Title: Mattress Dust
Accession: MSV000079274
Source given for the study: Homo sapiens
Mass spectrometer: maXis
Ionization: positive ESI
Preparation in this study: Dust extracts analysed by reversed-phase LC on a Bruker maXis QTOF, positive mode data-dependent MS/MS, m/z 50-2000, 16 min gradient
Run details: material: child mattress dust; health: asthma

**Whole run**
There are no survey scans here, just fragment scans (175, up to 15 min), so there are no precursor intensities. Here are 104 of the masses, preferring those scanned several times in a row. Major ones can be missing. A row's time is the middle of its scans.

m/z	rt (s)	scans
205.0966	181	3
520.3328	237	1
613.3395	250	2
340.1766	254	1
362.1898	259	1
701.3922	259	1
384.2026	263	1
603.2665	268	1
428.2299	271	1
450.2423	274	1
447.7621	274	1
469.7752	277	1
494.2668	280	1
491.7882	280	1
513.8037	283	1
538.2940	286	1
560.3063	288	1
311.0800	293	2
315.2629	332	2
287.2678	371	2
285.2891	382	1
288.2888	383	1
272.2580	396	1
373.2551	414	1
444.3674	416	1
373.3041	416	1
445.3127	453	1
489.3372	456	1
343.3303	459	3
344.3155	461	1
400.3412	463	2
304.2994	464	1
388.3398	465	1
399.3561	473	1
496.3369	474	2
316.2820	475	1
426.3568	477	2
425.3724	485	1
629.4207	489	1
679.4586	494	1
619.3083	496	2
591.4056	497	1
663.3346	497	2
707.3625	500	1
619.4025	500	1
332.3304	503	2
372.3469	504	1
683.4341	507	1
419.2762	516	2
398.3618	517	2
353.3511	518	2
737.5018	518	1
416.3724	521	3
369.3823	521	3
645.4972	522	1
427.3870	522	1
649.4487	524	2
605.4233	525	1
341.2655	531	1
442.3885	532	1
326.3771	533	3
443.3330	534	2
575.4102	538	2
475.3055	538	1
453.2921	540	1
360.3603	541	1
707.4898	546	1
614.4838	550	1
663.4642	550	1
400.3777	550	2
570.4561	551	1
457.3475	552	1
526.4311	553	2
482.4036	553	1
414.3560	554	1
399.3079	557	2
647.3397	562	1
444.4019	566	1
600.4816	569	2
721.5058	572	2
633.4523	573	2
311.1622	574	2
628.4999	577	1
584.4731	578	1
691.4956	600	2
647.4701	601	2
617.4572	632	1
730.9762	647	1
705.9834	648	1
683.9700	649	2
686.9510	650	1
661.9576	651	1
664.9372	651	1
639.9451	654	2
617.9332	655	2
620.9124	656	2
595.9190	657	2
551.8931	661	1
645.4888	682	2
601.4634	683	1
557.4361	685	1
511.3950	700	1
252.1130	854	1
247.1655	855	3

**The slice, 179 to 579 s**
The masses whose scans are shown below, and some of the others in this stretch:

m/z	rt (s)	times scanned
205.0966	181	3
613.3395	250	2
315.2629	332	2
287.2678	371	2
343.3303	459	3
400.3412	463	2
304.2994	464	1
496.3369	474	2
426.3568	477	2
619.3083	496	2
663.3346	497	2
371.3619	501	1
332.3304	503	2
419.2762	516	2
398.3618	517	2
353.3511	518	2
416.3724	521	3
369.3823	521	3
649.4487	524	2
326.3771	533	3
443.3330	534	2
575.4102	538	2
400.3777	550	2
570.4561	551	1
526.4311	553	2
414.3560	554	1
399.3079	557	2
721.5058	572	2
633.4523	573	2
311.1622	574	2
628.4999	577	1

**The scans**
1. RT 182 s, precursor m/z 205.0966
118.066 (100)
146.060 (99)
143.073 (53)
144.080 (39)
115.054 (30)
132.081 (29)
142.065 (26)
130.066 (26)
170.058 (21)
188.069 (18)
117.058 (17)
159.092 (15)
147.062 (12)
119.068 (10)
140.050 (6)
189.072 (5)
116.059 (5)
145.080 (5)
[M+H]+, C11H12N2O2, NC(Cc1c[nH]c2ccccc12)C(=O)O, Tryptophan [level 2].
Peaks:
115.054 C9H7+ loss of C2H6N2O2
118.066 C8H8N+ from *c1c[nH]c2ccccc12
130.066 C9H8N+ indolylmethyl (quinolinium)
132.081 C9H10N+ from *Cc1c[nH]c2ccccc12
142.065 C10H8N+ loss of CH5NO2
144.080 C10H10N+ loss of CH3NO2
146.060 C9H8NO+ loss of C2H5NO
159.092 C10H11N2+ tryptophan immonium
188.069 C11H10NO2+ loss of NH3

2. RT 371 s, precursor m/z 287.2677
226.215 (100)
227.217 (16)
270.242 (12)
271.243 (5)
Likely formula C16H34N2O2 ([M+H]+, ion C16H35N2O2+). (p = 0.99).
Peaks:
226.215 C14H28NO+ loss of C2H7NO
270.242 C16H32NO2+ loss of NH3
Chance of each structure for C16H34N2O2 [M+H]+:
0.47 N-[2-(2-hydroxyethylamino)ethyl]dodecanamide, CCCCCCCCCCCC(=O)NCCNCCO
0.05 N-(2-aminoethyl)-N-(2-hydroxyethyl)dodecanamide, CCCCCCCCCCCC(=O)N(CCN)CCO
0.48 not listed

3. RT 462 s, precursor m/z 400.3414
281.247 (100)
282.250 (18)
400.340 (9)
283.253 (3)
Likely formula C23H46NO4 ([M]+, ion C23H46NO4+). (p = 0.96).
Peaks:
281.247 C18H33O2+
400.340 C23H46NO4+ (precursor)
Chance of each structure for C23H46NO4 [M]+:
0.25 CCCCCCC=CCCCCCCCC(=O)OCC[N+](C)(CCO)CCO
0.09 2-[(3S)-3-acetyloxyhexadecanoyl]oxyethyl-trimethylazanium, CCCCCCCCCCCCCC(CC(=O)OCC[N+](C)(C)C)OC(C)=O
0.66 not listed

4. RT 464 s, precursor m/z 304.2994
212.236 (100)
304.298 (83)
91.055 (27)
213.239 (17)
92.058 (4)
[M]+ of C21H38N: Benzododecinium, CCCCCCCCCCCC[N+](C)(C)Cc1ccccc1, or an isomer much like it. (p = 0.97). Likely class: Benzene and substituted derivatives.
Peaks:
91.055 C7H7+
212.236 C14H30N+ loss of C7H8
304.298 C21H38N+ (precursor)

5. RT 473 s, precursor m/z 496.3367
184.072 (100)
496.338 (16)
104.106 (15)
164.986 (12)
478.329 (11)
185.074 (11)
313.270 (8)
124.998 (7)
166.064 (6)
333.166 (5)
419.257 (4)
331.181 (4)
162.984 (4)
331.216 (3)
Fragments are those of a lysophosphatidylcholine. Mass fits LPC 16:0, C24H50NO7P, as [M+H]+.
Peaks:
104.106 C5H14NO+
124.998 C2H6O4P+
184.072 C5H15NO4P+
419.257 C21H40O6P+
478.329 C24H49NO6P+ loss of H2O
496.338 C24H51NO7P+ (precursor)

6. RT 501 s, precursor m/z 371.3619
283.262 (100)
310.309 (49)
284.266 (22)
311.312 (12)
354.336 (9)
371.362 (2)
Likely formula C22H46N2O2 ([M+H]+, ion C22H47N2O2+). (p = 0.94).
Peaks:
283.262 C18H35O2+ loss of C4H12N2
310.309 C20H40NO+ loss of C2H7NO
354.336 C22H44NO2+ loss of NH3
371.362 C22H47N2O2+ (precursor)

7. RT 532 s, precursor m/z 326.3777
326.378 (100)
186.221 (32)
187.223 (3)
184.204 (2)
[M]+ of C22H48N: Didecyl-dimethylammonium, CCCCCCCCCC[N+](C)(C)CCCCCCCCCC, or an isomer much like it. (p = 0.96).
Peaks:
184.204 C12H26N+
186.221 C12H28N+
326.378 C22H48N+ (precursor)

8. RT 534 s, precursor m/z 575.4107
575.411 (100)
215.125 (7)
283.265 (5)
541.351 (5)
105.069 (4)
Likely formula C29H60O9 ([M+Na]+, ion C29H60NaO9+). This ion alone may not settle the call. (p = 0.93).
Peaks:
283.265 C18H35O2+
575.411 C29H60NaO9+ (precursor)

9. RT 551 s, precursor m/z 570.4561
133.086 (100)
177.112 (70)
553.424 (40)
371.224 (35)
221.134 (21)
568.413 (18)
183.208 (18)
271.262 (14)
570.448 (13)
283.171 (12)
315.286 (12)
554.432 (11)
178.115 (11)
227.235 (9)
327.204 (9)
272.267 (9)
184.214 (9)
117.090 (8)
Likely formula C29H60O9 ([M+NH4]+, ion C29H64NO9+). (p = 0.98).
Peaks:
117.090 C6H13O2+
133.086 C6H13O3+
177.112 C8H17O4+
221.134 C17H17+
227.235 C15H31O+
271.262 C17H35O2+
327.204 C14H31O8+
371.224 C16H35O9+
553.424 C29H61O9+ loss of NH3
554.432 C28H60NO9+ loss of CH4
Chance of each structure for C29H60O9 [M+NH4]+:
0.28 CCCCCCCCCCCCCOCCOCCOCCOCCOCCOCCOCCOCCO
0.10 CC(C)CCCCCCCCCCOCCOCCOCCOCCOCCOCCOCCOCCO
0.62 not listed

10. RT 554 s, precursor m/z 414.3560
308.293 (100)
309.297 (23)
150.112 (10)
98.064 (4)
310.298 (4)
Composition C24H48NO4+; not identified further. (p = 1.00).
Peaks:
150.112 C6H16NO3+
308.293 C20H38NO+

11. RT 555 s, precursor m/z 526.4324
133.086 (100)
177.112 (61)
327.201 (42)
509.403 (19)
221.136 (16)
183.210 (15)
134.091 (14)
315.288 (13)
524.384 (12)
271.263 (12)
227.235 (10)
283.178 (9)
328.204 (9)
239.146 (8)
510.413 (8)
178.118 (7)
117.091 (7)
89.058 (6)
Likely formula C27H56O8 ([M+NH4]+, ion C27H60NO8+). (p = 1.00).
Peaks:
117.091 C6H13O2+
183.210 C13H27+
227.235 C15H31O+
239.146 C10H23O6+
271.263 C17H35O2+
327.201 C14H31O8+
509.403 C27H57O8+ loss of NH3
Chance of each structure for C27H56O8 [M+NH4]+:
0.23 CCCCCCCCCCCCCOCCOCCOCCOCCOCCOCCOCCO
0.15 CC(C)CCCCCCCCCCOCCOCCOCCOCCOCCOCCOCCO
0.62 not listed

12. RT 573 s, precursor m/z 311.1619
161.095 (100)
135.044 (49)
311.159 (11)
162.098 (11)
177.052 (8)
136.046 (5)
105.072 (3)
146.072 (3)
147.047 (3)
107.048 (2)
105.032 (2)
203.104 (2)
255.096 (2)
Avobenzone, C20H22O3, [M+H]+, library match (level 2). SMILES COc1ccc(C(=O)CC(=O)c2ccc(C(C)(C)C)cc2)cc1.
Peaks:
105.032 C7H5O+ benzoyl
107.048 C7H7O+ from *c1ccc(OC)cc1
135.044 C8H7O2+ methylenedioxybenzyl or methoxybenzoyl
161.095 C11H13O+ from *C(=O)c1ccc(C(C)(C)C)cc1

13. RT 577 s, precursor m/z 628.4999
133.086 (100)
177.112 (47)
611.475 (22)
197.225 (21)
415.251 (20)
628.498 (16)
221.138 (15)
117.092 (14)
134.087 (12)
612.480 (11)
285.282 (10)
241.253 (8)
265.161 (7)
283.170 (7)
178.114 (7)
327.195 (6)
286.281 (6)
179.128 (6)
Likely formula C32H66O10 ([M+NH4]+, ion C32H70NO10+). (p = 0.99). Likely class: Organooxygen compounds.
Peaks:
117.092 C6H13O2+
133.086 C6H13O3+
177.112 C8H17O4+
179.128 C8H19O4+
197.225 C14H29+
221.138 C10H21O5+
241.253 C16H33O+
283.170 C19H23O2+
285.282 C18H37O2+
415.251 C18H39O10+
611.475 C32H67O10+ loss of NH3
628.498 C32H70NO10+ (precursor)
Chance of each structure for C32H66O10 [M+NH4]+:
0.49 CCCCCCCCCCCCCCOCCOCCOCCOCCOCCOCCOCCOCCOCCO
0.51 not listed

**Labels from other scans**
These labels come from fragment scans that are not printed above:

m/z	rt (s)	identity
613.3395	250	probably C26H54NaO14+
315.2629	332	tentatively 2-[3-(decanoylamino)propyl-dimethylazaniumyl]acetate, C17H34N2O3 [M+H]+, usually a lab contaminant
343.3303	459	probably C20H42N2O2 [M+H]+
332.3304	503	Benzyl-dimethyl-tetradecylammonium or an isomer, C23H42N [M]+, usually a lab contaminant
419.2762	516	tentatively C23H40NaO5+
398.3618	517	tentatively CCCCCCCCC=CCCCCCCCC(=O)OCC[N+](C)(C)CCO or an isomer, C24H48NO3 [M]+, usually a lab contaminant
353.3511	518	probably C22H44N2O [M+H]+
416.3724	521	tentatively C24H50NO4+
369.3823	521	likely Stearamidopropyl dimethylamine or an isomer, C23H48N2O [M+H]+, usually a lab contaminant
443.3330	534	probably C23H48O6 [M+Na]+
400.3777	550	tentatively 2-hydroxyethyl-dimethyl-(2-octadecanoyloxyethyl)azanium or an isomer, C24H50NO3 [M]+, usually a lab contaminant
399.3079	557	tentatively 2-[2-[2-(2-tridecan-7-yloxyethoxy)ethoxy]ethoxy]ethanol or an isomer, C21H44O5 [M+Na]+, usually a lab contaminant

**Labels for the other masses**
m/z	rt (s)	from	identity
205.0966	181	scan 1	putatively Tryptophan, C11H12N2O2 [M+H]+
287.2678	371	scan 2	probably C16H34N2O2 [M+H]+
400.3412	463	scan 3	probably C23H46NO4 [M]+
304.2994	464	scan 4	Benzododecinium or an isomer, C21H38N [M]+, usually a lab contaminant
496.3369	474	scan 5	LPC 16:0, C24H50NO7P [M+H]+
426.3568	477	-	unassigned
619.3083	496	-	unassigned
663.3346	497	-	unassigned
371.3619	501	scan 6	probably C22H46N2O2 [M+H]+
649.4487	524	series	probably a PEG-type polymer or detergent, one of a series 44.026 Da apart in neutral mass
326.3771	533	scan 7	Didecyl-dimethylammonium or an isomer, C22H48N [M]+, usually a lab contaminant
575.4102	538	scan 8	probably C29H60O9 [M+Na]+
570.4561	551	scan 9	probably C29H60O9 [M+NH4]+
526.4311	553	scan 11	probably C27H56O8 [M+NH4]+
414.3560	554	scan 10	C24H48NO4+
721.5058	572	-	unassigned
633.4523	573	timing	probably [M+Na]+ of the molecule that gives 628.4999 (C32H66O10)
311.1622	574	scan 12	putatively Avobenzone, C20H22O3 [M+H]+
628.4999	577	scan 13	probably C32H66O10 [M+NH4]+

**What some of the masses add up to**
- At 577 s, 2 masses probably come from one molecule, C32H66O10: 628.4999 [M+NH4]+ and 633.4523 [M+Na]+.